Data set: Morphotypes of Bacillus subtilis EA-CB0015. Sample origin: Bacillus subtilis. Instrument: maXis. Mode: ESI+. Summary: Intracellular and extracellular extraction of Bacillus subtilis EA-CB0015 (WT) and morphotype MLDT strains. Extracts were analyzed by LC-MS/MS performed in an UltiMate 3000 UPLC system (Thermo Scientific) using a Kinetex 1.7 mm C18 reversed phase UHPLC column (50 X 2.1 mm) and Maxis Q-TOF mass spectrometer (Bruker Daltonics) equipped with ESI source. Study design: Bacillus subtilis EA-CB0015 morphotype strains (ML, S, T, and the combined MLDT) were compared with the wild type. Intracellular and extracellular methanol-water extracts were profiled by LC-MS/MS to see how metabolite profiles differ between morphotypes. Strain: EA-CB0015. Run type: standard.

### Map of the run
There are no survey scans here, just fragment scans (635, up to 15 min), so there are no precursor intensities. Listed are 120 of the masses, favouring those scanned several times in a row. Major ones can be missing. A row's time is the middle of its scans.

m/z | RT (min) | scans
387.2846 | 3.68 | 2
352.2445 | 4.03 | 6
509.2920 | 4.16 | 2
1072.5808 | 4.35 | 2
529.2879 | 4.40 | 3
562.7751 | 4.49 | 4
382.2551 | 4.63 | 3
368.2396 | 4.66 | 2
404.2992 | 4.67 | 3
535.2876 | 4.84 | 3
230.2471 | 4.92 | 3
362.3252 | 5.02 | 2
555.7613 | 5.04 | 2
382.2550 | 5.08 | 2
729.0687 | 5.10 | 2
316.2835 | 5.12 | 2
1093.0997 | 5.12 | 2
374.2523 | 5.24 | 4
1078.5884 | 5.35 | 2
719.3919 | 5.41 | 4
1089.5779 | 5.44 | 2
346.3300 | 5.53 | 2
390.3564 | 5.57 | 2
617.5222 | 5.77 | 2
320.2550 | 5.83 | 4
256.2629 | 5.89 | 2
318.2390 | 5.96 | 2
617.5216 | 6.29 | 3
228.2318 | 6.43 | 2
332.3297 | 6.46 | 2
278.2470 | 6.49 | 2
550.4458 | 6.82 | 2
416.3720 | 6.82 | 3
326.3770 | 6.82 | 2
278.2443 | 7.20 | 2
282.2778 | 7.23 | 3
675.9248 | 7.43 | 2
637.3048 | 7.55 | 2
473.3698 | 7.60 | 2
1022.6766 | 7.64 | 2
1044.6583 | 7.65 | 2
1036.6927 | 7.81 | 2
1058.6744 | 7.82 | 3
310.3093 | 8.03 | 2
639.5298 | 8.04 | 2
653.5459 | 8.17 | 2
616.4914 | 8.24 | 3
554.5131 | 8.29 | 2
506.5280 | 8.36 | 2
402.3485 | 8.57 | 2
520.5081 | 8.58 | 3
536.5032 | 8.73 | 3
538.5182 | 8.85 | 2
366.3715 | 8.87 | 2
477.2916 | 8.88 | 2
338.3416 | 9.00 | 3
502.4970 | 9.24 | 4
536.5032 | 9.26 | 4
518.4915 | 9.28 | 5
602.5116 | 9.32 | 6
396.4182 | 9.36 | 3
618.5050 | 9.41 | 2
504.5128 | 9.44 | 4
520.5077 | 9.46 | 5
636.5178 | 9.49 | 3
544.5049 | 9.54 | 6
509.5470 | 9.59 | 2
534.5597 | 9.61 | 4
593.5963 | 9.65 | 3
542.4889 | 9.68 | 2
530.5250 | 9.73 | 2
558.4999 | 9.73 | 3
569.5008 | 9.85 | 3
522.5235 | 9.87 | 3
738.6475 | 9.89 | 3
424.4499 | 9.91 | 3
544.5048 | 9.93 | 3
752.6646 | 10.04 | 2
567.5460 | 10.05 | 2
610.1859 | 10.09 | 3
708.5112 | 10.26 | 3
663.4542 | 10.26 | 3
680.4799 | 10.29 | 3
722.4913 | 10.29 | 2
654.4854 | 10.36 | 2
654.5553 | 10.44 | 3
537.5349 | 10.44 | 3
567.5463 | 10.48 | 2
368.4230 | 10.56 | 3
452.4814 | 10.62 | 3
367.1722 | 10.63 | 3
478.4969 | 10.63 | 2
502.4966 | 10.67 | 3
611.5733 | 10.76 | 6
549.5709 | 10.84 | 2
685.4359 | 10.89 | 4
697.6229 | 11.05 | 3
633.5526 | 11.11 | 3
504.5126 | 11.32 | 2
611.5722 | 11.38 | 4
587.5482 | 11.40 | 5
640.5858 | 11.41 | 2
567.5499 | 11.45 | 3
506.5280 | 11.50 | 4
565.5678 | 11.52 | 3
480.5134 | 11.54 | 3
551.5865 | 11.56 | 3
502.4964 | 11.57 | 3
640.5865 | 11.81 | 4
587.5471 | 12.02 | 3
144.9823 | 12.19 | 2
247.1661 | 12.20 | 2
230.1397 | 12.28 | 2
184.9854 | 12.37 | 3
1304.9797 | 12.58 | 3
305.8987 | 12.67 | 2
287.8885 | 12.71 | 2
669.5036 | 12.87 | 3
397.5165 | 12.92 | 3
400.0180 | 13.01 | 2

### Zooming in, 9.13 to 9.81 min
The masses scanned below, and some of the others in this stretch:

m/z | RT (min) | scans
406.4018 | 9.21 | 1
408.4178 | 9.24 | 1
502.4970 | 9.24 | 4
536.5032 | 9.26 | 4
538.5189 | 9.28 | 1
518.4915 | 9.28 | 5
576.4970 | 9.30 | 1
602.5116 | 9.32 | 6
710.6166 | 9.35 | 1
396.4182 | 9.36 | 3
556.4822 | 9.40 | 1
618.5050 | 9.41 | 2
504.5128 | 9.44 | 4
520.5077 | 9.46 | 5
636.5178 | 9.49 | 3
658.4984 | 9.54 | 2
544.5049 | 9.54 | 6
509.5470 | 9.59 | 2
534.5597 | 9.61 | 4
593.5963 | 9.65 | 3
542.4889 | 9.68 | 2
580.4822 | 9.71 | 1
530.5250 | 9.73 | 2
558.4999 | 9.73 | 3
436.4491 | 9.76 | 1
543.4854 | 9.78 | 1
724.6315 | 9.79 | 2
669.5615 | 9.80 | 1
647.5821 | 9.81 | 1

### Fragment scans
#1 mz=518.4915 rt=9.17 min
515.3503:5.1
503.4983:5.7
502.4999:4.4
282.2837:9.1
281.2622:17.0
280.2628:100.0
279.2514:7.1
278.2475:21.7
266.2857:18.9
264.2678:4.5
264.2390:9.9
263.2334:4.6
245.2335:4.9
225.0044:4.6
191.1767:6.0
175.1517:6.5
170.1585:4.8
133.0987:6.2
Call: Ion formula probably C34H64NO2+.
Peak assignments:
  280.2628: C18H34NO+
  278.2475: C18H32NO+
  266.2857: C18H36N+
  264.2678: C18H34N+

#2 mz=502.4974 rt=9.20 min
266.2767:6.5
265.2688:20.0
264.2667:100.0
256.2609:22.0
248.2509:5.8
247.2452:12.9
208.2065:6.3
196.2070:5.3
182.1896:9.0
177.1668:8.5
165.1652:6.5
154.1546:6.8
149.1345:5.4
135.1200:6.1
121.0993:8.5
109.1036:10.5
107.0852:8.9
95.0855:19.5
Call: Low-mass fragments fit 165.1652 C12H21+.

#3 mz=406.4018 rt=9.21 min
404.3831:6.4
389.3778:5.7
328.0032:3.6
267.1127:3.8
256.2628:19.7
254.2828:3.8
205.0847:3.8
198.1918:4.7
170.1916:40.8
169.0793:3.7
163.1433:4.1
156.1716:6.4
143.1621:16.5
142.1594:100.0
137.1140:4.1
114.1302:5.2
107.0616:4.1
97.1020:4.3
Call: Composition C27H52NO+; not identified further. Class: Fatty Acyls. A better scan would help confirm this.
Peak assignments:
  389.3778: C27H49O+ loss of NH3
  256.2628: C16H34NO+ loss of C11H18
  170.1916: C11H24N+
  142.1594: C9H20N+
  97.1020: C7H13+

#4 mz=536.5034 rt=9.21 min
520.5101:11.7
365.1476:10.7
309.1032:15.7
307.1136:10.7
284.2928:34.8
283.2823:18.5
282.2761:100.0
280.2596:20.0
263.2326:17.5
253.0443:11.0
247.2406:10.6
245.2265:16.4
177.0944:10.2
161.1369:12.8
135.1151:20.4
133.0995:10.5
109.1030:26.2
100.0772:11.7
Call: Ion formula probably C34H66NO3+. A better scan would help confirm this. Some main peaks are unassigned, so the spectrum may be mixed.

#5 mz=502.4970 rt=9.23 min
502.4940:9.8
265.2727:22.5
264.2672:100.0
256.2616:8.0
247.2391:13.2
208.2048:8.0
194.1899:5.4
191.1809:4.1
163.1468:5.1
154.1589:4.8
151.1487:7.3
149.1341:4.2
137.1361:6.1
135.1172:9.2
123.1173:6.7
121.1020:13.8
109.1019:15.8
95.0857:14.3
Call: Formula candidates: C34H64NO+, score 0.62. Assuming C34H64NO+: assigned product ions: 264.2672 C18H34N+, 208.2048 C14H26N+, 194.1899 C13H24N+, 191.1809 C14H23+, 154.1589 C10H20N+, 151.1487 C11H19+, 149.1341 C11H17+, 135.1172 C10H15+, 123.1173 C9H15+, 121.1020 C9H13+, 109.1019 C8H13+, 95.0857 C7H11+.

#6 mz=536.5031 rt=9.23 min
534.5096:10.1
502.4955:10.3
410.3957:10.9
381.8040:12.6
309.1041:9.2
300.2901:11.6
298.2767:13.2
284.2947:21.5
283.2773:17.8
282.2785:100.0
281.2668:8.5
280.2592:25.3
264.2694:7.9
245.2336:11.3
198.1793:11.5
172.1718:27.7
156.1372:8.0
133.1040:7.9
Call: Ion formula probably C34H66NO3+.
Peak assignments:
  300.2901: C18H38NO2+
  298.2767: C18H36NO2+
  284.2947: C18H38NO+
  282.2785: C18H36NO+
  264.2694: C18H34N+

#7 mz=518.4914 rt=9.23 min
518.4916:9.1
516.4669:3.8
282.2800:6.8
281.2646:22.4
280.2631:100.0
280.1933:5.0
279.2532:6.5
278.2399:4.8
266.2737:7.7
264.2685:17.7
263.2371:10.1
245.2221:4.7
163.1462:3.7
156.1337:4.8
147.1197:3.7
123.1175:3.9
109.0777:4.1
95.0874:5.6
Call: Ion formula probably C34H64NO2+.
Peak assignments:
  518.4916: precursor
  282.2800: C18H36NO+
  280.2631: C18H34NO+
  264.2685: C18H34N+
  263.2371: C18H31O+

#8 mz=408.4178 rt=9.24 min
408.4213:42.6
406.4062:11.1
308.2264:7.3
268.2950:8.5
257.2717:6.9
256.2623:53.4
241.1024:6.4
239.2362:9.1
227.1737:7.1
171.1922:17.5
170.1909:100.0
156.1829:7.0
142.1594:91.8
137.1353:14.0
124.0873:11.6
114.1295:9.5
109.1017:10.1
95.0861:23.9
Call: Formula candidates: C27H54NO+, score 0.63. If right, neutral C27H53NO, [M+H]+. Assuming C27H54NO+: assigned product ions: 256.2623 C16H34NO+, 239.2362 C16H31O+, 170.1909 C11H24N+, 142.1594 C9H20N+, 109.1017 C8H13+, 95.0861 C7H11+.

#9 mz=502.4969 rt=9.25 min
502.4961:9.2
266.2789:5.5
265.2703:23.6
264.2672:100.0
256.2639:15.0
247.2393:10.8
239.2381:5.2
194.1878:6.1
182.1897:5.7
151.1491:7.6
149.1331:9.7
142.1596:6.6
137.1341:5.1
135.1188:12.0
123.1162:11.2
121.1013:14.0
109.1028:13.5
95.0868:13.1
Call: Formula candidates: C34H64NO+, score 0.67. Assuming C34H64NO+: fragments: 264.2672 C18H34N+, 256.2639 C16H34NO+, 239.2381 C16H31O+, 182.1897 C12H24N+, 151.1491 C11H19+, 149.1331 C11H17+, 142.1596 C9H20N+, 137.1341 C10H17+, 123.1162 C9H15+, 121.1013 C9H13+, 109.1028 C8H13+, 95.0868 C7H11+.

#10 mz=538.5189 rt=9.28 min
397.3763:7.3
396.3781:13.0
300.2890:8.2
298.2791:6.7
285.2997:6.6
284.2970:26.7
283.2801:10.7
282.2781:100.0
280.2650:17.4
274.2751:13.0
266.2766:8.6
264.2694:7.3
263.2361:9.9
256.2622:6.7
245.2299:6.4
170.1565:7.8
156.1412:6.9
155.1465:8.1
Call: Ion C34H68NO3+, likely [M+H]+ of C34H67NO3; structure open.
Peak assignments:
  300.2890: C18H38NO2+
  284.2970: C18H38NO+
  282.2781: C18H36NO+
  280.2650: C18H34NO+
  274.2751: C16H36NO2+
  264.2694: C18H34N+
  263.2361: C18H31O+
  256.2622: C16H34NO+

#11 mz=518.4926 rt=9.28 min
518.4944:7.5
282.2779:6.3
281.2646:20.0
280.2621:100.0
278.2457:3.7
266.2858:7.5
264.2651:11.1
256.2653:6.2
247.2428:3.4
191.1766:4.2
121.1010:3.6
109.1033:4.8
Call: Ion formula probably C34H64NO2+. Another ion of the same compound would help confirm this.
Peak assignments:
  518.4944: precursor
  282.2779: C18H36NO+
  280.2621: C18H34NO+
  266.2858: C18H36N+
  256.2653: C16H34NO+

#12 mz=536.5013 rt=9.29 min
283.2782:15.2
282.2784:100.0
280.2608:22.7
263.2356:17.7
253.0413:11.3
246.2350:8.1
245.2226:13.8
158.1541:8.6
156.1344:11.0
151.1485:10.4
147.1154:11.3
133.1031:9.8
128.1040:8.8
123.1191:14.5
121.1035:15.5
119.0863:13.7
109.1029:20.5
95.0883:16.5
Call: Tentatively the lipid Cer 34:2;O2 (C34H65NO3, [M+H]+). A better scan would help confirm this.
Peak assignments:
  282.2784: C18H36NO+
  263.2356: C18H31O+
  158.1541: C9H20NO+
  151.1485: C11H19+
  119.0863: C9H11+
  109.1029: C8H13+

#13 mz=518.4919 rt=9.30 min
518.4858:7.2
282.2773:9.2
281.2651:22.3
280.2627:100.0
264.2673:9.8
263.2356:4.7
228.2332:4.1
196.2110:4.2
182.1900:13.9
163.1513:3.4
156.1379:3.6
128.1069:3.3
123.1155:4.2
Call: Ion formula probably C34H64NO2+.
Peak assignments:
  282.2773: C18H36NO+
  280.2627: C18H34NO+
  264.2673: C18H34N+
  263.2356: C18H31O+
  228.2332: C14H30NO+
  182.1900: C12H24N+

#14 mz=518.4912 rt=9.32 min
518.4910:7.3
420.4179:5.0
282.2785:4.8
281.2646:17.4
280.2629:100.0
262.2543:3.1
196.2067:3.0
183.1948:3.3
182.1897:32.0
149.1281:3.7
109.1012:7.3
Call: Ion formula probably C34H64NO2+.
Peak assignments:
  518.4910: precursor
  420.4179: C28H54NO+ loss of C6H10O
  282.2785: C18H36NO+
  280.2629: C18H34NO+
  182.1897: C12H24N+
  109.1012: C8H13+

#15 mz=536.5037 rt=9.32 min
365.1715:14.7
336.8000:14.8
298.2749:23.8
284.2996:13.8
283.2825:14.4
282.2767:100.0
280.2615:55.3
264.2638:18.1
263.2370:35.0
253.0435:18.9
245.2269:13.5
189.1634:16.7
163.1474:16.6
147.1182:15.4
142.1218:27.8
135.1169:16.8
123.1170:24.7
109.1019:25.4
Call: Ion formula probably C34H66NO3+.

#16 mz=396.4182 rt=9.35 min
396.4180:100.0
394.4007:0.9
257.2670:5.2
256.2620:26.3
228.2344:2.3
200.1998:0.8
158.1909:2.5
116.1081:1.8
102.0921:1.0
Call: Ion C26H54NO+, likely [M+H]+ of C26H53NO; structure open. Class: Fatty Acyls.
Peak assignments:
  396.4180: precursor
  256.2620: C16H34NO+ loss of C10H20
  228.2344: C14H30NO+ loss of C12H24
  158.1909: C10H24N+
  116.1081: C6H14NO+
Chance of each structure for C26H53NO [M+H]+:
  N-decylhexadecanamide, CCCCCCCCCCCCCCCC(=O)NCCCCCCCCCC (0.48)
  CCCCCCCCCCNC(=O)CCCCCCCCCCCCC(C)C (in silico) (0.03)
  other (0.49)

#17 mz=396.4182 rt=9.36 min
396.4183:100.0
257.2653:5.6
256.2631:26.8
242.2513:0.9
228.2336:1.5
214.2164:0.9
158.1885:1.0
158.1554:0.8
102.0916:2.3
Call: Ion C26H54NO+, likely [M+H]+ of C26H53NO; structure open. Class: Fatty Acyls.
Peak assignments:
  396.4183: precursor
  256.2631: C16H34NO+ loss of C10H20
  228.2336: C14H30NO+ loss of C12H24
  102.0916: C5H12NO+
Chance of each structure for C26H53NO [M+H]+:
  N-decylhexadecanamide, CCCCCCCCCCCCCCCC(=O)NCCCCCCCCCC (0.48)
  CCCCCCCCCCNC(=O)CCCCCCCCCCCCC(C)C (in silico) (0.03)
  other (0.49)

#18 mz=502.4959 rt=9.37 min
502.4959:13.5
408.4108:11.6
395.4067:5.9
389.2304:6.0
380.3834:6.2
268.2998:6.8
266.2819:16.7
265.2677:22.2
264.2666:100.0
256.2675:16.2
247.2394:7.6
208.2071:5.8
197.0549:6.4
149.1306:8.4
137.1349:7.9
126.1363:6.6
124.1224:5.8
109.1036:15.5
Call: Appears at about the same time as scan 10, and the two masses fit one molecule, C34H67NO3, as [M+H]+ there and [M+H-2H2O]+ here. So this ion is probably C34H64NO+.

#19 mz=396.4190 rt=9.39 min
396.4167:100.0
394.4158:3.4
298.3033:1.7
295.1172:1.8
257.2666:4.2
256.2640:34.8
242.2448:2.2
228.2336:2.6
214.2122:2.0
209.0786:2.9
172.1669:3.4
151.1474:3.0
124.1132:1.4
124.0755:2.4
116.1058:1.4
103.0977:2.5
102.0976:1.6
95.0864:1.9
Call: Formula candidates: C26H54NO+, score 0.60. If right, neutral C26H53NO, [M+H]+. Assuming C26H54NO+: fragment formulas: 256.2640 C16H34NO+, 228.2336 C14H30NO+, 151.1474 C11H19+, 124.1132 C8H14N+, 95.0864 C7H11+.

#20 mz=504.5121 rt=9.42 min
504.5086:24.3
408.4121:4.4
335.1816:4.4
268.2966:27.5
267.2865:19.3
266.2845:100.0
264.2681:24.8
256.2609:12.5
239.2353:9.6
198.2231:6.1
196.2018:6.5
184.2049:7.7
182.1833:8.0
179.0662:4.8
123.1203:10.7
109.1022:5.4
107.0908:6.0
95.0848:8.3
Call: [M+H]+ of C34H65NO; a weak lead is N-[(9Z,12Z)-octadeca-9,12-dienyl]hexadecanamide, CCCCCC=CCC=CCCCCCCCCNC(=O)CCCCCCCCCCCCCCC or something close to it. A better scan would help confirm this.
Peak assignments:
  266.2845: C18H36N+
  264.2681: C18H34N+
  198.2231: C13H28N+
  184.2049: C12H26N+
  109.1022: C8H13+
  95.0848: C7H11+

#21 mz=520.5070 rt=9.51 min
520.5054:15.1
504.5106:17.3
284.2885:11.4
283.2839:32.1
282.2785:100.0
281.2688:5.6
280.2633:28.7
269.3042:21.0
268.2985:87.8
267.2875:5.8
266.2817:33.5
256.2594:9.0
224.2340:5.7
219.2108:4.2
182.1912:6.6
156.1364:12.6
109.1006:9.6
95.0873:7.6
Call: Ion formula probably C34H66NO2+. Another ion of the same compound would help confirm this.
Peak assignments:
  520.5054: precursor
  282.2785: C18H36NO+
  280.2633: C18H34NO+
  268.2985: C18H38N+
  219.2108: C16H27+
  182.1912: C12H24N+
  109.1006: C8H13+

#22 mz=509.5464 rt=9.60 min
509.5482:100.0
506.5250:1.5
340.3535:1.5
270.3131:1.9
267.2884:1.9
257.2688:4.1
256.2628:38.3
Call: [M+H]+ of C34H69NO; a weak lead is N-octadecylhexadecanamide, CCCCCCCCCCCCCCCCCCNC(=O)CCCCCCCCCCCCCCC or something close to it. What was isolated is the M+1 isotope of that ion.

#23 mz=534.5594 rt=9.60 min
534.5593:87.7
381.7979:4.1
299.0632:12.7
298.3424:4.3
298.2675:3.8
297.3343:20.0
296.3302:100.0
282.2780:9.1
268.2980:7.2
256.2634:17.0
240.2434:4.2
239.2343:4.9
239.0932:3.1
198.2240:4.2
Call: Formula candidates: C36H72NO+, score 0.53. Assuming C36H72NO+: peaks explained: 296.3302 C20H42N+, 282.2780 C18H36NO+, 256.2634 C16H34NO+, 198.2240 C13H28N+.

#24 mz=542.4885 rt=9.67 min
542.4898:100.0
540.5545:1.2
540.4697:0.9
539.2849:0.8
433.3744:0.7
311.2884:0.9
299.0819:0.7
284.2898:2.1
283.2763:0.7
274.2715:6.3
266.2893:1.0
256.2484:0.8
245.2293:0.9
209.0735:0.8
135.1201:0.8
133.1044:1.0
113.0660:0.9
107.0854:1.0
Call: Ion formula probably C34H65NNaO2+. Another ion of the same compound would help confirm this.

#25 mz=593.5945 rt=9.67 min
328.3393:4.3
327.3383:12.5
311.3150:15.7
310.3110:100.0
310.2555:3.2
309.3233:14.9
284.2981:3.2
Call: Likely CCCCCCCCCCCCCCCCCC(=O)NCCNC(=O)CCCCCCCCCCCCCCCCC or a close isomer (C38H76N2O2, [M+H]+). Class: Fatty Acyls.
Peak assignments:
  327.3383: C20H43N2O+
  310.3110: C20H40NO+

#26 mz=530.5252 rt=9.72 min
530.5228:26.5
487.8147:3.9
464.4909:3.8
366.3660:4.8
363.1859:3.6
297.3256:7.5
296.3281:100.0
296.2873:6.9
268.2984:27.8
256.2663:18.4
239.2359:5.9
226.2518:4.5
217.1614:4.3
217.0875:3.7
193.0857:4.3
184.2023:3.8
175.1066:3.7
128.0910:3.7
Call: Ion formula probably C34H69NNaO+. Another ion of the same compound would help confirm this.

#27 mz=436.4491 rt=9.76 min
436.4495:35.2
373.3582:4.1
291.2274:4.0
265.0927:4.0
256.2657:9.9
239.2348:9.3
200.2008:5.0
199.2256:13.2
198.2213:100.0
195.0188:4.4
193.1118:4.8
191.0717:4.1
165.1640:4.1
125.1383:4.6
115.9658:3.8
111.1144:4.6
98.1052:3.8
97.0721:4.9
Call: Formula candidates: C29H58NO+, score 0.38.

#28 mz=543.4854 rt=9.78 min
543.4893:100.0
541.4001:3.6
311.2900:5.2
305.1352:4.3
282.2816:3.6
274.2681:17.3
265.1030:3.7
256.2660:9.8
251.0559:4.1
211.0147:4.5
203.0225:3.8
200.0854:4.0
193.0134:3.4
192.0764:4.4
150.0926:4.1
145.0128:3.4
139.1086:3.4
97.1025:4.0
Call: Low-mass fragments fit 97.1025 C7H13+. Formula candidates: C35H63N2O2+, score 0.13.

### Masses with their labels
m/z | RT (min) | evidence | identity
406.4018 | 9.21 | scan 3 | probably C27H52NO+
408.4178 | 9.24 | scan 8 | unknown
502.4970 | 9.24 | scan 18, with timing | probably [M+H-2H2O]+ of the molecule that gives 538.5189 (C34H67NO3)
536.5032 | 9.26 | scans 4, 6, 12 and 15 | tentatively Cer 34:2;O2, C34H65NO3 [M+H]+
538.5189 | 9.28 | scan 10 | probably C34H67NO3 [M+H]+
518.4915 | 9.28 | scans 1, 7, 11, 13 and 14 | tentatively C34H64NO2+
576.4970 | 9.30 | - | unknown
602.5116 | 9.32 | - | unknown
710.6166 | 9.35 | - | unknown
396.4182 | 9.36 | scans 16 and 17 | probably C26H53NO [M+H]+
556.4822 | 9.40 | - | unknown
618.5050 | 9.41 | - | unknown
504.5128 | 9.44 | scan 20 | tentatively N-[(9Z,12Z)-octadeca-9,12-dienyl]hexadecanamide or an isomer, C34H65NO [M+H]+
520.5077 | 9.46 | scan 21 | tentatively C34H66NO2+
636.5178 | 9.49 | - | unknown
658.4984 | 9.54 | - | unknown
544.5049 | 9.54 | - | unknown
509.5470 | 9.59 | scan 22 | perhaps an isotope peak of C34H70NO+
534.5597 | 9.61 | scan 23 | unknown
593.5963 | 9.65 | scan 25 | likely CCCCCCCCCCCCCCCCCC(=O)NCCNC(=O)CCCCCCCCCCCCCCCCC or an isomer, C38H76N2O2 [M+H]+, usually a lab contaminant
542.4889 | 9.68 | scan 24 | tentatively C34H65NNaO2+
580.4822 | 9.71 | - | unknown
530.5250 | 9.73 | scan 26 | tentatively C34H69NNaO+
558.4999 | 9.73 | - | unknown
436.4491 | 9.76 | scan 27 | unknown
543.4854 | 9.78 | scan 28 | unknown
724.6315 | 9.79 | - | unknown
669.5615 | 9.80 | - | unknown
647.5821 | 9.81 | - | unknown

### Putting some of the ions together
- At 9.28 min, 2 masses probably come from one molecule, C34H67NO3: 538.5189 [M+H]+ and 502.4970 [M+H-2H2O]+.